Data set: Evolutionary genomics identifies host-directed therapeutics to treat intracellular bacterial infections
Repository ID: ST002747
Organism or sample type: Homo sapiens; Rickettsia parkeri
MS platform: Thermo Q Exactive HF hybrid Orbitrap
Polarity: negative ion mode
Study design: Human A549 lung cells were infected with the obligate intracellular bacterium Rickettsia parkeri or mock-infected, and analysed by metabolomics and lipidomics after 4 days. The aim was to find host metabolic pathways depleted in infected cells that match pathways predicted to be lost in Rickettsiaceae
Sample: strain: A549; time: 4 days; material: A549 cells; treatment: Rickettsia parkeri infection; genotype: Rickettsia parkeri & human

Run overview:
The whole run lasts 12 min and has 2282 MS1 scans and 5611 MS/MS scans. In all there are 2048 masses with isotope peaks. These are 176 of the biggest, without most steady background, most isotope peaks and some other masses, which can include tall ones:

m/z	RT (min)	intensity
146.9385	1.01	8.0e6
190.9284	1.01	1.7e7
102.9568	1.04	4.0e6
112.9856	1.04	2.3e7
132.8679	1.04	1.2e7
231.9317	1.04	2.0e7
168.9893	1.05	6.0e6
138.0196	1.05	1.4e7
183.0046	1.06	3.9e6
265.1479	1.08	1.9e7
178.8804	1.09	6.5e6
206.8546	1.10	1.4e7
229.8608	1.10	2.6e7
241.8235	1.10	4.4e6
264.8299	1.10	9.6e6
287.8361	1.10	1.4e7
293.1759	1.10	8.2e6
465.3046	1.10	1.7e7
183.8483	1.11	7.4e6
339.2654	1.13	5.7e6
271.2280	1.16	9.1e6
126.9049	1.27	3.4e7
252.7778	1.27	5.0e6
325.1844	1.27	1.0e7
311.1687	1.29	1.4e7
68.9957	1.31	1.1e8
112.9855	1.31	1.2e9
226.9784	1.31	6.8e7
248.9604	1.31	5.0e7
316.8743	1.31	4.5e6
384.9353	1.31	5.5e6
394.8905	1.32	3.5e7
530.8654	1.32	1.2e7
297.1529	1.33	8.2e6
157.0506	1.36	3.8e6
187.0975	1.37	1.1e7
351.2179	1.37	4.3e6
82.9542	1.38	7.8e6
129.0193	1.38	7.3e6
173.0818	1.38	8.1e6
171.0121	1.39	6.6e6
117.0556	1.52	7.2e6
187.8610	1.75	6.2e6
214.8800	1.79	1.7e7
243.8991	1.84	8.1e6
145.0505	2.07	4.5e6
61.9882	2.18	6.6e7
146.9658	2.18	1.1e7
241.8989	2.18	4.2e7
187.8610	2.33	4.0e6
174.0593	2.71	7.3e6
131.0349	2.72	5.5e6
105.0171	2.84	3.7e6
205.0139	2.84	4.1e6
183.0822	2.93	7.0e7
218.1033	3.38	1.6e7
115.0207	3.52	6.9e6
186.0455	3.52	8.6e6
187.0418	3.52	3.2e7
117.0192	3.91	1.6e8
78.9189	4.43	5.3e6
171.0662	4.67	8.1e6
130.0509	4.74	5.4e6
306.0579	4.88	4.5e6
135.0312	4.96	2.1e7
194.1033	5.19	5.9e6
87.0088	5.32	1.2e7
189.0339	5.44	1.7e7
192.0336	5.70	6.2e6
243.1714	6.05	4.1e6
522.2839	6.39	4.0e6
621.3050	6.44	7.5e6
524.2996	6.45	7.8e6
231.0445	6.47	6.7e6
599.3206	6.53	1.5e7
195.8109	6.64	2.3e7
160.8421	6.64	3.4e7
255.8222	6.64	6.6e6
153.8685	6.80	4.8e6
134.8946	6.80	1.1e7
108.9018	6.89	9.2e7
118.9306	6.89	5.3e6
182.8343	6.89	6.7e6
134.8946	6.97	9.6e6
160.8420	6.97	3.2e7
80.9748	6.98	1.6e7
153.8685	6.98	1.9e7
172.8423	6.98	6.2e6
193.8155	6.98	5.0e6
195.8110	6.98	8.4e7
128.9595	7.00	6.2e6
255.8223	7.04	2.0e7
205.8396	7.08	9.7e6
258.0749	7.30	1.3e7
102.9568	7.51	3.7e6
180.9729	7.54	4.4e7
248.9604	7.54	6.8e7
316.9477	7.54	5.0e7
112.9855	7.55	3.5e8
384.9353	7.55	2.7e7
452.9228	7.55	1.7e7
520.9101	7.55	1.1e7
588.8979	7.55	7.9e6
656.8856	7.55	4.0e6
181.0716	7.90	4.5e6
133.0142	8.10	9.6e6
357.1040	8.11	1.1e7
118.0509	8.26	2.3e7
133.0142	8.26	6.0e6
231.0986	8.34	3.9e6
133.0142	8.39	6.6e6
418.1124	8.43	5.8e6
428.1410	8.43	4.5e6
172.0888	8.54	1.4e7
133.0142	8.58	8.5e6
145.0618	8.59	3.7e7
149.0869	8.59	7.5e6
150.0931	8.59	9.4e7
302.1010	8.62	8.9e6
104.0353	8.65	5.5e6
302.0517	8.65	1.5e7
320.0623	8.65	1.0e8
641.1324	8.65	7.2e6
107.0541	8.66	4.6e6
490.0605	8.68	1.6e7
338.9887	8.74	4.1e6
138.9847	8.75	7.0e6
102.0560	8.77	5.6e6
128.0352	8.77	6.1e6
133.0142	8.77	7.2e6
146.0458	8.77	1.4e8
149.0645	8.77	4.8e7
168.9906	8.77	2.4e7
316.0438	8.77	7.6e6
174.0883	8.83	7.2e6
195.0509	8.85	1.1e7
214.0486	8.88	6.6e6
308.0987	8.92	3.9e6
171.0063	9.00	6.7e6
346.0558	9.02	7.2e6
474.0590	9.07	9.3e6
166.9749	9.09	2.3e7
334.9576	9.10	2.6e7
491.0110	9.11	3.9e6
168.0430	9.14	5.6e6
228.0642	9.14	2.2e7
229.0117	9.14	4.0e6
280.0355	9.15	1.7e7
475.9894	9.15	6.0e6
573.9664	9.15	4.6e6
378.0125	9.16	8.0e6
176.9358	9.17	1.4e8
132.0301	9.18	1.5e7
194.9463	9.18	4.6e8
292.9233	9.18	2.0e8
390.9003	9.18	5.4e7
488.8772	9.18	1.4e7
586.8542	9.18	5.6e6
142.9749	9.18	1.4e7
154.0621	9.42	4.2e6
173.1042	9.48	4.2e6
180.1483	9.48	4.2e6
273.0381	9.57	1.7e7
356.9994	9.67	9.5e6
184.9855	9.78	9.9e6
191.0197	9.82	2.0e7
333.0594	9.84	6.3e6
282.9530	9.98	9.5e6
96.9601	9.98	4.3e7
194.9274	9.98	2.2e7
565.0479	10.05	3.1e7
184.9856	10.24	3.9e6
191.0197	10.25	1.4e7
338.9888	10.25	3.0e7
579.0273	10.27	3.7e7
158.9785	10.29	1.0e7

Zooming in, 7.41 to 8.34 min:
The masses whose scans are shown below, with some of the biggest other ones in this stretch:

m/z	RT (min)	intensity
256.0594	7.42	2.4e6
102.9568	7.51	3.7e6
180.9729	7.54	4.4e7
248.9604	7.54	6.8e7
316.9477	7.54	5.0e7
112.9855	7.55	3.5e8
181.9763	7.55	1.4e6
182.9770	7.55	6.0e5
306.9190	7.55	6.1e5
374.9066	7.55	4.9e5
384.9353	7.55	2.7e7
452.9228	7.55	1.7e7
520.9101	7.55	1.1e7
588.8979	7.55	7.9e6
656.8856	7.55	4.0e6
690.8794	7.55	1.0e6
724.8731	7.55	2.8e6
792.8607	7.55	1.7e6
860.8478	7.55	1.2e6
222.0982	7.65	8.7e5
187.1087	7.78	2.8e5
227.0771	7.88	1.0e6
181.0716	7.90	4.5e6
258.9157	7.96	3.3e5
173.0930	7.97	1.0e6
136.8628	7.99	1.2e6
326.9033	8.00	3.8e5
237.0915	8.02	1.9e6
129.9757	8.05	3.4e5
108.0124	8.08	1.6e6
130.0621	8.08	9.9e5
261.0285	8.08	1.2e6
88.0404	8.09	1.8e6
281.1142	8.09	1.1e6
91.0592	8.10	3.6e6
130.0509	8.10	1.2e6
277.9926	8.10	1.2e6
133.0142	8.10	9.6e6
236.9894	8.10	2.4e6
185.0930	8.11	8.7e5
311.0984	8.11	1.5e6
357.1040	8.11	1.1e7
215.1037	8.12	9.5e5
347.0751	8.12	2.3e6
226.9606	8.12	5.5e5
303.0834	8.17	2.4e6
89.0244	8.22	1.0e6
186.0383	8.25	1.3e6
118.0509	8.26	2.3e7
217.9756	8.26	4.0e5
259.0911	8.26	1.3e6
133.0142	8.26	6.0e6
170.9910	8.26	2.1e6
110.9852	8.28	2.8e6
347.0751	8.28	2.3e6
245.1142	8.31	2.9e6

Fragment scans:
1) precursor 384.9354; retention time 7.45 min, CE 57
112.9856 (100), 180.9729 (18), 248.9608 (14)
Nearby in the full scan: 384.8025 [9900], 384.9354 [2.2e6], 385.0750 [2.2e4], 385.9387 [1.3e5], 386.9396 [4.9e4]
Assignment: Likely salt cluster ion: C6O6F9Na2-.

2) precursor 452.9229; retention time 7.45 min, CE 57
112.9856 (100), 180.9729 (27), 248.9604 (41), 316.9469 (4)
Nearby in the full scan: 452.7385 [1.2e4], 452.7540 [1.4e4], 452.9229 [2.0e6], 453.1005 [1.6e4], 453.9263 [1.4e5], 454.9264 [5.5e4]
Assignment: Reads as inorganic or metal-containing ion.

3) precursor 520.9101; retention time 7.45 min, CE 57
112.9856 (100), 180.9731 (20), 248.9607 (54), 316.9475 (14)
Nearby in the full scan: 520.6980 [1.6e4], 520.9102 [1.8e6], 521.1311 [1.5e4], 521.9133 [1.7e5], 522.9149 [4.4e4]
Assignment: Reads as inorganic or metal-containing ion.

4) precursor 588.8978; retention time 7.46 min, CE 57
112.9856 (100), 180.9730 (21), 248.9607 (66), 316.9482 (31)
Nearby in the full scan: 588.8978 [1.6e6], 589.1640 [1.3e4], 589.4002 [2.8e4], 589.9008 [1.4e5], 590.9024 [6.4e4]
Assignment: Reads as inorganic or metal-containing ion.

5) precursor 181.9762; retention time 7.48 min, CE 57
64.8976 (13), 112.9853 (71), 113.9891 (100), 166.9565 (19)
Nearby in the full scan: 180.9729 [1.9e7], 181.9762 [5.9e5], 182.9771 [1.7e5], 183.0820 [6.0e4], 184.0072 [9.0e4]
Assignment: Reads as inorganic or metal-containing ion.

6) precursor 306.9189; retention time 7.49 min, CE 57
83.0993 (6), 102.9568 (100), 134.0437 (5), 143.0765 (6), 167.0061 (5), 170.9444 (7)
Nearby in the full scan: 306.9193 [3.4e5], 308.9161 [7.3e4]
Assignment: Likely salt cluster ion: C4H4O8ClNa4-. This scan alone may not settle the call.

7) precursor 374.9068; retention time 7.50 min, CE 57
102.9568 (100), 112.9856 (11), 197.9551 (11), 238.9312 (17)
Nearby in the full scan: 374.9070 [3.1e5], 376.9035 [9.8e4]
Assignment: Likely salt cluster ion: C5H5O10ClNa5-. This scan alone may not settle the call.

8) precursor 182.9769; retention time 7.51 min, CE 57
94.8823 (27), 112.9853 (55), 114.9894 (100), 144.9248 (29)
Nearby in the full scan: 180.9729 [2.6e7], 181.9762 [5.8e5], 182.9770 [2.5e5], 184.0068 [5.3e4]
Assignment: Reads as inorganic or metal-containing ion.

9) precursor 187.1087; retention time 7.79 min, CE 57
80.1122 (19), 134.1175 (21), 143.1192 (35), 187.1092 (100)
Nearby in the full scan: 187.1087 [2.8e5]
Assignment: Ion C8H15N2O3-, likely [M-H]- of C8H16N2O3; structure open.

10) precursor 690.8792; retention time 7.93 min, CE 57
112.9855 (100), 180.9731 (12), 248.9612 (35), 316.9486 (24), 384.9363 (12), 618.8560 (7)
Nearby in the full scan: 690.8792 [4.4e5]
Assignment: Reads as inorganic or metal-containing ion.

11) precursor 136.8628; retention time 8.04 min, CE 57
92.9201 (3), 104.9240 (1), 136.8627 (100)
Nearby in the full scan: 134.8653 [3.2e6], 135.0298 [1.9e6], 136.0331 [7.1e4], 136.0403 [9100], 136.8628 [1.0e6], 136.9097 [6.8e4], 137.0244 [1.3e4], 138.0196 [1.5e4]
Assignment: Reads as inorganic or metal-containing ion. This scan alone may not settle the call.

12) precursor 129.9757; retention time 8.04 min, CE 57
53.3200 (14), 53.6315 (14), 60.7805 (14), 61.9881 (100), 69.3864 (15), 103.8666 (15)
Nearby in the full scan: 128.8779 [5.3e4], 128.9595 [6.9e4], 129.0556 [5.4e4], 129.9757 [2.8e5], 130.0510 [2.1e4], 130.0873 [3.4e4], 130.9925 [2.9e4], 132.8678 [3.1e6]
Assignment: Reads as inorganic or metal-containing ion. This scan alone may not settle the call.

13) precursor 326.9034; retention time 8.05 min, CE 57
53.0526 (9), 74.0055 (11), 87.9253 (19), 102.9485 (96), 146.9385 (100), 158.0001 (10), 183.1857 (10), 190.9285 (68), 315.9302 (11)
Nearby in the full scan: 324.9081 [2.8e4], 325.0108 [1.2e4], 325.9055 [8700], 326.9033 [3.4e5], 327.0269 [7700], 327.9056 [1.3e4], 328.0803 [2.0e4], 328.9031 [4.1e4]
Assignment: Reads as inorganic or metal-containing ion.

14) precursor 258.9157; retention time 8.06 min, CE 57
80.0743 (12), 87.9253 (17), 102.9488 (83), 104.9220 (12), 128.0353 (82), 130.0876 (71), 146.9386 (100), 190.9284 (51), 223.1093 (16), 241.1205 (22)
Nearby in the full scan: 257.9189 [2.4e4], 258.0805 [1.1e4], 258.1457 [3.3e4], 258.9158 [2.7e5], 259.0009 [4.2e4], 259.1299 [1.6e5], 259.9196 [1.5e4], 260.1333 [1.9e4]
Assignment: Reads as inorganic or metal-containing ion. This scan alone may not settle the call.

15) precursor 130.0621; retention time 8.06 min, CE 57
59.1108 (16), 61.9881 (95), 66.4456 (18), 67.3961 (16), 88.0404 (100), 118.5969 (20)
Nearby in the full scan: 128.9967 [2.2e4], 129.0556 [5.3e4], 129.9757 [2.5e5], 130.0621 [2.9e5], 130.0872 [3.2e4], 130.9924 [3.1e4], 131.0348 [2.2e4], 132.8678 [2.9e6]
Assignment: The ion is C4H8N3O2-. Much of the strong signal is not assigned to this ion. The spectrum may be mixed.

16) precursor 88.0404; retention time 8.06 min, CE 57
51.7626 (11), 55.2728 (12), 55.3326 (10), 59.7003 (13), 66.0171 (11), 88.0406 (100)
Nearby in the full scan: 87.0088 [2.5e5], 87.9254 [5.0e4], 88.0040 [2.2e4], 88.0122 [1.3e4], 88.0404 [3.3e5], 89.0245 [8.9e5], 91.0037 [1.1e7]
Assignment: Best ion formula, uncertain: C3H6NO2-. This scan alone may not settle the call.

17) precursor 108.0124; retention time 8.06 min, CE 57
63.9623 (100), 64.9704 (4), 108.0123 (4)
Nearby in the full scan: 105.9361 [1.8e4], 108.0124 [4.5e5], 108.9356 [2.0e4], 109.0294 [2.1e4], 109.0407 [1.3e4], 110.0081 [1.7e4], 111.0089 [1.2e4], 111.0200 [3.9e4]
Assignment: Likely Hypotaurine, NCCS(=O)O (C2H7NO2S, [M-H]-).
Peak assignments:
64.9704 HO2S- loss of C2H5N
108.0123 C2H6NO2S- (precursor)
Chance of each structure for C2H7NO2S [M-H]-:
Hypotaurine, NCCS(=O)O (72%)
[methyl(sulfino)amino]methane, CN(C)S(=O)O (13%)
CCN[SH](=O)=O (3%)
not listed (12%)

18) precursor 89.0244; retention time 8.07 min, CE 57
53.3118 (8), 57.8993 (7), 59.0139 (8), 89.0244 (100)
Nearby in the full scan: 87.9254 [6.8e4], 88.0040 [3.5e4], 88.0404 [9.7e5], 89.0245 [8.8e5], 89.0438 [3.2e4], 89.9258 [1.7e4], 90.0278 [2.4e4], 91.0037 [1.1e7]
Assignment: The ion is C3H5O3-. Possibly formed in the source.

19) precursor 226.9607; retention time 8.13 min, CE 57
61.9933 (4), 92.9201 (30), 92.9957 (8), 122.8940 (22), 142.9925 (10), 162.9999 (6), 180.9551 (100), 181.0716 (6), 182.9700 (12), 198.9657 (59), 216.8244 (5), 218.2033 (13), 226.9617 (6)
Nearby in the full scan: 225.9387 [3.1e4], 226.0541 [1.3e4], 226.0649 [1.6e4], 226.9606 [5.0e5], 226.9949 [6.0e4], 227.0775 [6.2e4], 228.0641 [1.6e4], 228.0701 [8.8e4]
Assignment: Reads as inorganic or metal-containing ion.

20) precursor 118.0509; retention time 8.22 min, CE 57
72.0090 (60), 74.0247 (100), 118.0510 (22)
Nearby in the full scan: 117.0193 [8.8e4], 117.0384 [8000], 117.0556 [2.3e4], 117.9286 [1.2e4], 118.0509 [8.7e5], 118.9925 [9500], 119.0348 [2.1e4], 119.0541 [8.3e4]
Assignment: C4H9NO3, seen as [M-H]-; assigned to threonine, CC(O)C(N)C(=O)O.
Peak assignments:
72.0090 C2H2NO2- loss of C2H6O
74.0247 C2H4NO2- glycinate
118.0510 C4H8NO3- (precursor)
Chance of each structure for C4H9NO3 [M-H]-:
threonine, CC(O)C(N)C(=O)O (93%)
not listed (7%)

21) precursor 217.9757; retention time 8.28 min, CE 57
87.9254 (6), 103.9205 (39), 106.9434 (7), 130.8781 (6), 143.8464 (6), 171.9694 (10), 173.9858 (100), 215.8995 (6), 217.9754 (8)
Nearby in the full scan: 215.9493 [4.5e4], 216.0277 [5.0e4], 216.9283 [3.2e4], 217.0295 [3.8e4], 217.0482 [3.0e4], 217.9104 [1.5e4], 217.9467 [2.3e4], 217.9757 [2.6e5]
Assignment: Reads as inorganic or metal-containing ion.

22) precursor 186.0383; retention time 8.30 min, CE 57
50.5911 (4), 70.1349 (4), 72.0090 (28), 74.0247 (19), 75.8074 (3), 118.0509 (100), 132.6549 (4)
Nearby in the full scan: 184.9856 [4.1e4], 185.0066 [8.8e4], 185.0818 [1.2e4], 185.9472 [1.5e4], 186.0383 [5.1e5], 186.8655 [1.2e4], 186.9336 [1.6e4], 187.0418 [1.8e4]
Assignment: Elutes with scan 20, and the two masses fit one molecule, C4H9NO3, as [M-H]- there and [M-H+HCOONa]- here. Likely threonine, CC(O)C(N)C(=O)O (C4H9NO3, [M-H+HCOONa]-). Another ion of the same compound would help confirm this.
Peak assignments:
72.0090 C2H2NO2-
74.0247 C2H4NO2- glycinate
118.0509 C4H8NO3- loss of CHNaO2

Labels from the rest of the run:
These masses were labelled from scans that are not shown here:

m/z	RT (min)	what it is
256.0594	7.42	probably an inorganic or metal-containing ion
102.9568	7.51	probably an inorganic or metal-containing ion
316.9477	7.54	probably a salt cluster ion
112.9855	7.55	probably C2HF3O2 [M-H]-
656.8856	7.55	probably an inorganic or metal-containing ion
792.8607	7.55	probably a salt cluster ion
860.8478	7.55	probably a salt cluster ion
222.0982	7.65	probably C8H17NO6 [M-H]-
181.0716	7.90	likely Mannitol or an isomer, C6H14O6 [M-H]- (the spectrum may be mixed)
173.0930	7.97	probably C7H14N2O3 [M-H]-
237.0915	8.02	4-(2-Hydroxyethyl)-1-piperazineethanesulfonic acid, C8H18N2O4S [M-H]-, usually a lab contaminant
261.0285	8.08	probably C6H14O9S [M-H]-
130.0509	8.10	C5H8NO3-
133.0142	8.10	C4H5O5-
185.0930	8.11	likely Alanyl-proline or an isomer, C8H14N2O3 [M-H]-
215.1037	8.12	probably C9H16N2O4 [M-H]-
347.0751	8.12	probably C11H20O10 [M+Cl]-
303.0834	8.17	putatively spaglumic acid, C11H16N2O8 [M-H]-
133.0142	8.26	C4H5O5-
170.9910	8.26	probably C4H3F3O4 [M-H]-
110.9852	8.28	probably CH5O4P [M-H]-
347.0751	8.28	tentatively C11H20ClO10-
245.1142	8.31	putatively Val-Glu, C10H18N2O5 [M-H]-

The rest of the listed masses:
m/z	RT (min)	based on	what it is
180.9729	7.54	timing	probably [M-H+HCOONa]- of the molecule that gives 112.9855 (C2HF3O2)
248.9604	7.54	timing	probably [2M+Na-2H]- of the molecule that gives 112.9855 (C2HF3O2)
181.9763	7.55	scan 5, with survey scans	probably an isotope peak of 180.9729
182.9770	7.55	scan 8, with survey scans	probably an isotope peak of 180.9729
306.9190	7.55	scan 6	probably a salt cluster ion
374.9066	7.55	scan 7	probably a salt cluster ion
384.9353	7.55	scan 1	probably a salt cluster ion
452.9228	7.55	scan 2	probably an inorganic or metal-containing ion
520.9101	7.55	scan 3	probably an inorganic or metal-containing ion
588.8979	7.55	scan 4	probably an inorganic or metal-containing ion
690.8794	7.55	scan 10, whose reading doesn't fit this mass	unlabelled
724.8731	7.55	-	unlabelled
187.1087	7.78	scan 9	probably C8H16N2O3 [M-H]-
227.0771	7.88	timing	probably [M+HCOO]- of the molecule that gives 181.0716 (likely Mannitol or an isomer)
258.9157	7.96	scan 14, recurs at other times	probably an inorganic or metal-containing ion (perhaps background, or a peak's tail)
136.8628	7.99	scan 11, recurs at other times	probably an inorganic or metal-containing ion (perhaps background, or a peak's tail)
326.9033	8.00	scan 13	probably an inorganic or metal-containing ion
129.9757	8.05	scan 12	probably an inorganic or metal-containing ion
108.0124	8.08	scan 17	likely Hypotaurine, C2H7NO2S [M-H]-
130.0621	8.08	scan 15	probably C4H8N3O2- (the spectrum may be mixed)
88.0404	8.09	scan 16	tentatively C3H6NO2-
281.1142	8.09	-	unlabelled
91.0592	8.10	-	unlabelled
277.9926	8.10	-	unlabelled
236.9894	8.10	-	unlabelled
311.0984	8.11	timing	probably [M-H]- of the molecule that gives 347.0751 (C11H20O10)
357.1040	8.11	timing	probably [M+HCOO]- of the molecule that gives 347.0751 (C11H20O10)
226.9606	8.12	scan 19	probably an inorganic or metal-containing ion
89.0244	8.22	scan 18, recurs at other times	probably C3H5O3- (perhaps background, or a peak's tail)
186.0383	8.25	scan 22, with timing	probably [M-H+HCOONa]- of the molecule that gives 118.0509 (threonine)
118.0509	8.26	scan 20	threonine, C4H9NO3 [M-H]-
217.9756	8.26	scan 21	probably an inorganic or metal-containing ion
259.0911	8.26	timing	probably [2M+Na-2H]- of the molecule that gives 118.0509 (threonine)

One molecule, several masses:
- At 7.55 min, 3 masses probably come from one molecule, C2HF3O2: 112.9855 [M-H]-, 180.9729 [M-H+HCOONa]- and 248.9604 [2M+Na-2H]-.
- At 7.90 min, 2 masses probably come from one molecule, likely Mannitol or an isomer (C6H14O6): 181.0716 [M-H]- and 227.0771 [M+HCOO]-.
- At 8.12 min, 3 masses probably come from one molecule, C11H20O10: 347.0751 [M+Cl]-, 311.0984 [M-H]- and 357.1040 [M+HCOO]-.
- At 8.26 min, 3 masses probably come from one molecule, threonine (C4H9NO3): 118.0509 [M-H]-, 186.0383 [M-H+HCOONa]- and 259.0911 [2M+Na-2H]-.